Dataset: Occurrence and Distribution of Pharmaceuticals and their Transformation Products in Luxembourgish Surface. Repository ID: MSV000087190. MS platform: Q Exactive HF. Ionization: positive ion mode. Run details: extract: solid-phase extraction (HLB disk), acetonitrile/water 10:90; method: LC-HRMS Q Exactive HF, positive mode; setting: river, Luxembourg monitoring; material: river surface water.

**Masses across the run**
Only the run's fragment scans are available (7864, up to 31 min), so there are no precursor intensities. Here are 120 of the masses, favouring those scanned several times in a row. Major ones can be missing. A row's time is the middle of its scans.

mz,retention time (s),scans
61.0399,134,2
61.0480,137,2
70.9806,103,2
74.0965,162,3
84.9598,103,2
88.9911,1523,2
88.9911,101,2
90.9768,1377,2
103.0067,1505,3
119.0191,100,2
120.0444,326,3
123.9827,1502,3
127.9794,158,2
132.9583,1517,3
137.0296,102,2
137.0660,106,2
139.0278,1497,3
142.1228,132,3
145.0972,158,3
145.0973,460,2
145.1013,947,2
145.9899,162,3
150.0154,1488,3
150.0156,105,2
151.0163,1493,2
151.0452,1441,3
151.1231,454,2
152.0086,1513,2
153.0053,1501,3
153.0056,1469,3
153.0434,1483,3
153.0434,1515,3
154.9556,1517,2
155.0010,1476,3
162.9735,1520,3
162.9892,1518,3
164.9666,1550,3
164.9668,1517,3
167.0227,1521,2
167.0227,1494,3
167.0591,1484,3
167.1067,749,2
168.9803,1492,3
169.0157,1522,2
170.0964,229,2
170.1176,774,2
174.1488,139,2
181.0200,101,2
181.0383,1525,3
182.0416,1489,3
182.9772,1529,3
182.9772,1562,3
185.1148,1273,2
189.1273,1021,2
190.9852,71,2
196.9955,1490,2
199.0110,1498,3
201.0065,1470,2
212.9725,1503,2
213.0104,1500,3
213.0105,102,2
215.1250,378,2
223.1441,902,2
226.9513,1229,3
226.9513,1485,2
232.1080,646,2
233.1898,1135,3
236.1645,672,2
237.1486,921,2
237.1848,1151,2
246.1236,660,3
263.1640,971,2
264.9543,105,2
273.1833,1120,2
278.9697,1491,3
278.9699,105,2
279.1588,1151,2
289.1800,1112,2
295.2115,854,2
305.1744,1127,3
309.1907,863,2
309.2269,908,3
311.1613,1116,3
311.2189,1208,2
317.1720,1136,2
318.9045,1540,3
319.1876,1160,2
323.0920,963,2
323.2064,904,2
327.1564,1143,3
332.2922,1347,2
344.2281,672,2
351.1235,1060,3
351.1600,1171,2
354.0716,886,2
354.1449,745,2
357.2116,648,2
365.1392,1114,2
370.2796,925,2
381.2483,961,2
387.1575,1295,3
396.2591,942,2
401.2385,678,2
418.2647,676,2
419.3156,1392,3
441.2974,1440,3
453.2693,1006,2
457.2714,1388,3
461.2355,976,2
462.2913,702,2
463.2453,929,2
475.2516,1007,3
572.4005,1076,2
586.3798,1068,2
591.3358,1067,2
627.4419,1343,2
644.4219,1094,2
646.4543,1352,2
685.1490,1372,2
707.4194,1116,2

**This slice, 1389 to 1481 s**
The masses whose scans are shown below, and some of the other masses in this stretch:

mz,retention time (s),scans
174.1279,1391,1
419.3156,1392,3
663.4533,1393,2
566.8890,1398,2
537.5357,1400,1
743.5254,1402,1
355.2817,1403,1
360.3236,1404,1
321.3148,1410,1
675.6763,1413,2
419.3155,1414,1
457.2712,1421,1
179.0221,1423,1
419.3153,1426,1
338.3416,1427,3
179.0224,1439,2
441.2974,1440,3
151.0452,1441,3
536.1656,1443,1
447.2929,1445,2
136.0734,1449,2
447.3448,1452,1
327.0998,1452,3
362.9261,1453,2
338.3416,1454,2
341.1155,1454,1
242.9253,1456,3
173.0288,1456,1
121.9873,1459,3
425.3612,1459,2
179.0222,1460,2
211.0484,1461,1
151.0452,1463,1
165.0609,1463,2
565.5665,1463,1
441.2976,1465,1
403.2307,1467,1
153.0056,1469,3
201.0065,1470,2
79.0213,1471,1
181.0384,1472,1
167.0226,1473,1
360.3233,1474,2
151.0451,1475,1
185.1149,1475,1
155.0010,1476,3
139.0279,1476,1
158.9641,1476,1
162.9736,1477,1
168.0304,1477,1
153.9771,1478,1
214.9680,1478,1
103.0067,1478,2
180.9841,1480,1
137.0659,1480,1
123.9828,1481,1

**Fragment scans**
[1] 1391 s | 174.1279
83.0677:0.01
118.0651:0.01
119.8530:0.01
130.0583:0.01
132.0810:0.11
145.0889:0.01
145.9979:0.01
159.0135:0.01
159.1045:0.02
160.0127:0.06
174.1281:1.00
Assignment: Tentatively 2,2,4-Trimethyl-1,2-dihydroquinoline, CC1=CC(C)(C)Nc2ccccc21 (C12H15N, [M+H]+). Estimated probability 0.67.
Annotated peaks: m/z 174.1281 C12H16N+ precursor; m/z 159.1045 C11H13N+•; m/z 132.0810 C9H10N+ loss of C3H6; m/z 118.0651 C8H8N+ loss of C4H8
Structure candidates for C12H15N [M+H]+, most likely first: 2,2,4-Trimethyl-1,2-dihydroquinoline, CC1=CC(C)(C)Nc2ccccc21 67%; other 33%

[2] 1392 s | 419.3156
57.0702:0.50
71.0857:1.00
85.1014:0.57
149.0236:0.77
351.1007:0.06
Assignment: Level 4: C26H43O4+.
Annotated peaks: m/z 149.0236 C8H5O3+; m/z 85.1014 C6H13+; m/z 71.0857 C5H11+; m/z 57.0702 C4H9+

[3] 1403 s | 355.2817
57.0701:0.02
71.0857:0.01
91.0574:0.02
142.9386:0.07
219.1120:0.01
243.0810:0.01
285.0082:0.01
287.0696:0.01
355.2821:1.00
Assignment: Small ions: 71.0857 C5H11+, 57.0701 C4H9+.

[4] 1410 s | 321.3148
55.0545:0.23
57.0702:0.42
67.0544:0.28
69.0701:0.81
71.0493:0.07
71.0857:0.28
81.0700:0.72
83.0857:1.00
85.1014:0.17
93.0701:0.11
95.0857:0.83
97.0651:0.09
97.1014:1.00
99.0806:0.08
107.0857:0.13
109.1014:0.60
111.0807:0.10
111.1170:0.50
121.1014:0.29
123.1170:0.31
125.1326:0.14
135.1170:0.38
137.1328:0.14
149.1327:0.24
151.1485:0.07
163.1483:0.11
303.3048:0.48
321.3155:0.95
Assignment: The ion is C22H41O+. Estimated probability 1.00. Class: Fatty Acyls. May be an in-source fragment.
Annotated peaks: m/z 321.3155 C22H41O+ precursor; m/z 303.3048 C22H39+ loss of H2O; m/z 163.1483 C12H19+ loss of C10H22O; m/z 151.1485 C11H19+ loss of C11H22O; m/z 149.1327 C11H17+ loss of C11H24O; m/z 137.1328 C10H17+ loss of C12H24O; m/z 135.1170 C10H15+ loss of C12H26O; m/z 125.1326 C9H17+ loss of C13H24O; m/z 123.1170 C9H15+ loss of C13H26O; m/z 121.1014 C9H13+; m/z 111.1170 C8H15+; m/z 111.0807 C7H11O+; m/z 109.1014 C8H13+; m/z 107.0857 C8H11+; m/z 99.0806 C6H11O+; m/z 97.1014 C7H13+; m/z 97.0651 C6H9O+; m/z 95.0857 C7H11+; m/z 93.0701 C7H9+; m/z 85.1014 C6H13+; m/z 83.0857 C6H11+; m/z 81.0700 C6H9+; m/z 71.0857 C5H11+; m/z 71.0493 C4H7O+; m/z 69.0701 C5H9+; m/z 67.0544 C5H7+; m/z 57.0702 C4H9+; m/z 55.0545 C4H7+

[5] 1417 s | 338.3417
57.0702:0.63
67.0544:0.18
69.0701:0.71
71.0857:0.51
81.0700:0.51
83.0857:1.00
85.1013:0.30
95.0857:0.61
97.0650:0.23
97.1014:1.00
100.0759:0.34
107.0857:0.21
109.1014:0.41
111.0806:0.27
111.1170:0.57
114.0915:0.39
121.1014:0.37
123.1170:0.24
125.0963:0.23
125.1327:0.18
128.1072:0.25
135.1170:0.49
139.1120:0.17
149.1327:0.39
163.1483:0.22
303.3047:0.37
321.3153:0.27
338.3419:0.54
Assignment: The ion is C22H44NO+. Estimated probability 1.00. Class: Fatty Acyls. May be an in-source fragment.
Annotated peaks: m/z 338.3419 C22H44NO+ precursor; m/z 321.3153 C22H41O+ loss of NH3; m/z 303.3047 C22H39+ loss of H2O + NH3; m/z 163.1483 C12H19+; m/z 149.1327 C11H17+; m/z 139.1120 C9H15O+ loss of C13H29N; m/z 135.1170 C10H15+; m/z 128.1072 C7H14NO+; m/z 125.1327 C9H17+; m/z 125.0963 C8H13O+; m/z 123.1170 C9H15+; m/z 121.1014 C9H13+; m/z 114.0915 C6H12NO+; m/z 111.1170 C8H15+; m/z 111.0806 C7H11O+; m/z 109.1014 C8H13+; m/z 107.0857 C8H11+; m/z 100.0759 C5H10NO+; m/z 97.1014 C7H13+; m/z 97.0650 C6H9O+; m/z 95.0857 C7H11+; m/z 85.1013 C6H13+; m/z 83.0857 C6H11+; m/z 81.0700 C6H9+; m/z 71.0857 C5H11+; m/z 69.0701 C5H9+; m/z 67.0544 C5H7+; m/z 57.0702 C4H9+

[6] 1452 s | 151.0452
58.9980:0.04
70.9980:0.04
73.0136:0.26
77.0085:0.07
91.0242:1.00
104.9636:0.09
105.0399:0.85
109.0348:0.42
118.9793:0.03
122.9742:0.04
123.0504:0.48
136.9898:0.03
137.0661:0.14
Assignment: Precursor loses CO to 123.0504, C2H2O to 109.0348, CH2O2 to 105.0399, C2H4O2 to 91.0242.

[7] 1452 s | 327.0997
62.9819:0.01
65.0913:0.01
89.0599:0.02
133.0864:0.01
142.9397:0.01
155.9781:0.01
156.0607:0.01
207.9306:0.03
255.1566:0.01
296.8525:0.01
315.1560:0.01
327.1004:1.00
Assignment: Ion formula probably C20H16NaO3+. May be an in-source fragment.

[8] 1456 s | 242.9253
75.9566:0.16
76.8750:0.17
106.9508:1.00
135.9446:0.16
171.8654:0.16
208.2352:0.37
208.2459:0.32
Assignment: Reads as inorganic or metal-containing ion. Estimated probability 0.65.

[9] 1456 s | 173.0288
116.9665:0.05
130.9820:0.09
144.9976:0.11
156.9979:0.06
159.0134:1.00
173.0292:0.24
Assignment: Likely magnesium adduct ion: MgC4H6N4ONa+. A better scan would help confirm this. Estimated probability 0.82.

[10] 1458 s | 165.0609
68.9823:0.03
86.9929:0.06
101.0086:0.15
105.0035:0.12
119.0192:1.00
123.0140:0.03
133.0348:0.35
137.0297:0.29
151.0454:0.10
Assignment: Likely magnesium adduct ion: MgC4H13O5+. Estimated probability 0.94.

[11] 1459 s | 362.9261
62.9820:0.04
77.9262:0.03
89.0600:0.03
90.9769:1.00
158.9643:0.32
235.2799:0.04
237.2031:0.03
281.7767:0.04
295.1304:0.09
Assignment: Reads as salt cluster ion. Estimated probability 0.94.

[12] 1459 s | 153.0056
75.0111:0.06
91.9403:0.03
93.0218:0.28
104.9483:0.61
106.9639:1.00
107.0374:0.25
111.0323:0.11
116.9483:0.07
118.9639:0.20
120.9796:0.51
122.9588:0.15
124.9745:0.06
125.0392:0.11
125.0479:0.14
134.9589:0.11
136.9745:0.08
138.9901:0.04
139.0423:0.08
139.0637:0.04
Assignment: Reads as inorganic or metal-containing ion. Estimated probability 0.80.

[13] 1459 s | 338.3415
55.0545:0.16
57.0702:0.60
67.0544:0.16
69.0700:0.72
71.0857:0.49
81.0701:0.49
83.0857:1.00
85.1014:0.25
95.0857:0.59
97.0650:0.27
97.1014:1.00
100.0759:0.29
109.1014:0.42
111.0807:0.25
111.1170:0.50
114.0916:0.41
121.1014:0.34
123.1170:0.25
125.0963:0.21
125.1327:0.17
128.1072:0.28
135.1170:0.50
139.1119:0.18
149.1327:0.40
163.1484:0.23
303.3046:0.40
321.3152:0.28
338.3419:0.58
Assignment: C22H44NO+; most likely C22H43NO as [M+H]+. No structure assigned. Estimated probability 0.96. Class: Fatty Acyls.
Annotated peaks: m/z 338.3419 C22H44NO+ precursor; m/z 321.3152 C22H41O+ loss of NH3; m/z 303.3046 C22H39+ loss of H2O + NH3; m/z 163.1484 C12H19+; m/z 149.1327 C11H17+; m/z 139.1119 C9H15O+ loss of C13H29N; m/z 135.1170 C10H15+; m/z 128.1072 C7H14NO+; m/z 125.1327 C9H17+; m/z 125.0963 C8H13O+; m/z 123.1170 C9H15+; m/z 121.1014 C9H13+; m/z 114.0916 C6H12NO+; m/z 111.1170 C8H15+; m/z 111.0807 C7H11O+; m/z 109.1014 C8H13+; m/z 100.0759 C5H10NO+; m/z 97.1014 C7H13+; m/z 97.0650 C6H9O+; m/z 95.0857 C7H11+; m/z 85.1014 C6H13+; m/z 83.0857 C6H11+; m/z 81.0701 C6H9+; m/z 71.0857 C5H11+; m/z 69.0700 C5H9+; m/z 67.0544 C5H7+; m/z 57.0702 C4H9+; m/z 55.0545 C4H7+

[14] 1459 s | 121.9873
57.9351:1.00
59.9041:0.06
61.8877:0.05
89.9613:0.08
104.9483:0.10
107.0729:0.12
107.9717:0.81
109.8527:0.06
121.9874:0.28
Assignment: Reads as inorganic or metal-containing ion. Estimated probability 0.80.

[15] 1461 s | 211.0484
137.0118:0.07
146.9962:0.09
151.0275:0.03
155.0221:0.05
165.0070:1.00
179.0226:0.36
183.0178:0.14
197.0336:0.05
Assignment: Reads as metal adduct ion. Estimated probability 0.61.

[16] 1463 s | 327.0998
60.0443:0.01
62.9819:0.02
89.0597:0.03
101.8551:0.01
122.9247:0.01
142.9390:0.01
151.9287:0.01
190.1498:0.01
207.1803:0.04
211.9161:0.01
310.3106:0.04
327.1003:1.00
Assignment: Small ions: 89.0597 C4H9O2+, 60.0443 C2H6NO+. Often a marker: 89.0597 (polyethylene glycol unit); isomers are possible.

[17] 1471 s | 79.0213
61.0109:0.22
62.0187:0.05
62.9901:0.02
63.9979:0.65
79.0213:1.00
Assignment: C2H6OS, seen as [M+H]+; assigned to Dimethyl sulfoxide, C[S+](C)[O-]. Estimated probability 0.90.
Annotated peaks: m/z 79.0213 C2H7OS+ precursor; m/z 61.0109 C2H5S+ loss of H2O
Structure candidates for C2H6OS [M+H]+, most likely first: Dimethyl sulfoxide, C[S+](C)[O-] 90%; other 10%

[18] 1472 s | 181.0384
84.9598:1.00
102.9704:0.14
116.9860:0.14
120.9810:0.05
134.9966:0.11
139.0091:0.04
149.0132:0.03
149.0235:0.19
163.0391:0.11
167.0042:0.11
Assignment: Reads as inorganic or metal-containing ion. Estimated probability 0.80.

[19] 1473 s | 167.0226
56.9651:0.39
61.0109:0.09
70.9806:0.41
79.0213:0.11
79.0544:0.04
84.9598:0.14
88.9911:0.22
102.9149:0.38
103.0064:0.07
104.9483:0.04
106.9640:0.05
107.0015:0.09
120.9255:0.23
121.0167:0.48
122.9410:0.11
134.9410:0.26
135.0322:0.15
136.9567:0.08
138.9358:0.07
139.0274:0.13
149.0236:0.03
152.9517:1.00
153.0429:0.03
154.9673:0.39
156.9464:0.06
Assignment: Likely calcium adduct ion: CaC3H11O5+. Estimated probability 0.58.

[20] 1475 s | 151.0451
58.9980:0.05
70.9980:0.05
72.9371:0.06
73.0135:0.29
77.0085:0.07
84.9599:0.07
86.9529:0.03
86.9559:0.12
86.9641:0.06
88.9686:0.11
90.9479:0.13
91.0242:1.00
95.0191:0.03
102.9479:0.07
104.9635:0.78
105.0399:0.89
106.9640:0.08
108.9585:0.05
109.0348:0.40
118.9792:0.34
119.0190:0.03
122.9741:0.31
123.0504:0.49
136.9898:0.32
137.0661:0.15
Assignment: Precursor loses CO to 123.0504, C2H2O to 109.0348, CH2O2 to 105.0399, C2H4O2 to 91.0242.

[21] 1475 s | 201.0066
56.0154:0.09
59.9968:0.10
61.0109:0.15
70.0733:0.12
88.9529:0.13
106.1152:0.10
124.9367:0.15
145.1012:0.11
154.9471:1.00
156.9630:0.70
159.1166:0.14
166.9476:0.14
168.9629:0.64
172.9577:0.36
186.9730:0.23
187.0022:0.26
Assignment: Reads as inorganic or metal-containing ion. Estimated probability 0.80.

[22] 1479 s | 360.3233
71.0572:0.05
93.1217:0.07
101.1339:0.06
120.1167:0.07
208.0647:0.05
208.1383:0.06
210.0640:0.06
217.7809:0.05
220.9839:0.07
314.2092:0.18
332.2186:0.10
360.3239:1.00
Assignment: The ion is C22H43NNaO+. Another ion of the same compound would help confirm this.

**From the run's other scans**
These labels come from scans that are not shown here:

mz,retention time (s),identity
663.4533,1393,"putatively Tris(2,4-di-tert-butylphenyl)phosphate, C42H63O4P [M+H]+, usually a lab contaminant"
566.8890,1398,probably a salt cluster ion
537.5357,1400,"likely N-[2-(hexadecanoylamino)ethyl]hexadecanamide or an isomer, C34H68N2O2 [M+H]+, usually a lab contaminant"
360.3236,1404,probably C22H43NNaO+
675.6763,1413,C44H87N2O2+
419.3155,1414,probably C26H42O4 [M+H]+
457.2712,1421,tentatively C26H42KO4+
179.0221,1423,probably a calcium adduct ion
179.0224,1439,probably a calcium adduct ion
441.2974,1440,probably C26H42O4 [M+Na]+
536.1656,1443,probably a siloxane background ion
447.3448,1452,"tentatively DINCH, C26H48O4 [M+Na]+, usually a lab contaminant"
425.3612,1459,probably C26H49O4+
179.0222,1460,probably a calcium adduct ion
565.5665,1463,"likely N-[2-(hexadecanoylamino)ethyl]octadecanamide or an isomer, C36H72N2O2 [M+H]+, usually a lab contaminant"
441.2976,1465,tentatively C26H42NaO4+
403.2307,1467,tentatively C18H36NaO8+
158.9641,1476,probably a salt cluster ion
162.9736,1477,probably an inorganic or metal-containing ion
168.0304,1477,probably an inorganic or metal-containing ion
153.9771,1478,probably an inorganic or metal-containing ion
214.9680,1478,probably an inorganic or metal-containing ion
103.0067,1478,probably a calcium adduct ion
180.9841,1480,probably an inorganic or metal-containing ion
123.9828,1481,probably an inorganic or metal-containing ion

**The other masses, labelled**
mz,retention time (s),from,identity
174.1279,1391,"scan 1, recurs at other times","tentatively 2,2,4-Trimethyl-1,2-dihydroquinoline, C12H15N [M+H]+, usually a lab contaminant (perhaps background, or a peak's tail)"
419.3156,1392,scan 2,C26H43O4+
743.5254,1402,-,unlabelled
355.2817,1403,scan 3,unlabelled
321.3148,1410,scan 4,C22H41O+
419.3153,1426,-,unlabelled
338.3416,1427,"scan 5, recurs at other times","C22H44NO+ (perhaps background, or a peak's tail)"
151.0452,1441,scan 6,unlabelled
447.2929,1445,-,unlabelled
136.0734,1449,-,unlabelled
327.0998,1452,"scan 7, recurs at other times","tentatively C20H16NaO3+ (perhaps background, or a peak's tail)"
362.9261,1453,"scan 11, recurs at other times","probably a salt cluster ion (perhaps background, or a peak's tail)"
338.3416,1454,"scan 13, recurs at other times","probably C22H43NO [M+H]+ (perhaps background, or a peak's tail)"
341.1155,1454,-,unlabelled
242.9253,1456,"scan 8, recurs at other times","probably an inorganic or metal-containing ion (perhaps background, or a peak's tail)"
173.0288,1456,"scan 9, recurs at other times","probably a magnesium adduct ion (perhaps background, or a peak's tail)"
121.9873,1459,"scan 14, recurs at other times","probably an inorganic or metal-containing ion (perhaps background, or a peak's tail)"
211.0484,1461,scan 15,probably a metal adduct ion
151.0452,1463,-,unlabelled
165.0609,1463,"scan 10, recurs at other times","probably a magnesium adduct ion (perhaps background, or a peak's tail)"
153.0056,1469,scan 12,probably an inorganic or metal-containing ion
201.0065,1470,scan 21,probably an inorganic or metal-containing ion
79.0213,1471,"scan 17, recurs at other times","Dimethyl sulfoxide, C2H6OS [M+H]+, usually a lab contaminant (perhaps background, or a peak's tail)"
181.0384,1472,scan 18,probably an inorganic or metal-containing ion
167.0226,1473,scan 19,probably a calcium adduct ion
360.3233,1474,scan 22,probably C22H43NNaO+
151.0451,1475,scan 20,unlabelled
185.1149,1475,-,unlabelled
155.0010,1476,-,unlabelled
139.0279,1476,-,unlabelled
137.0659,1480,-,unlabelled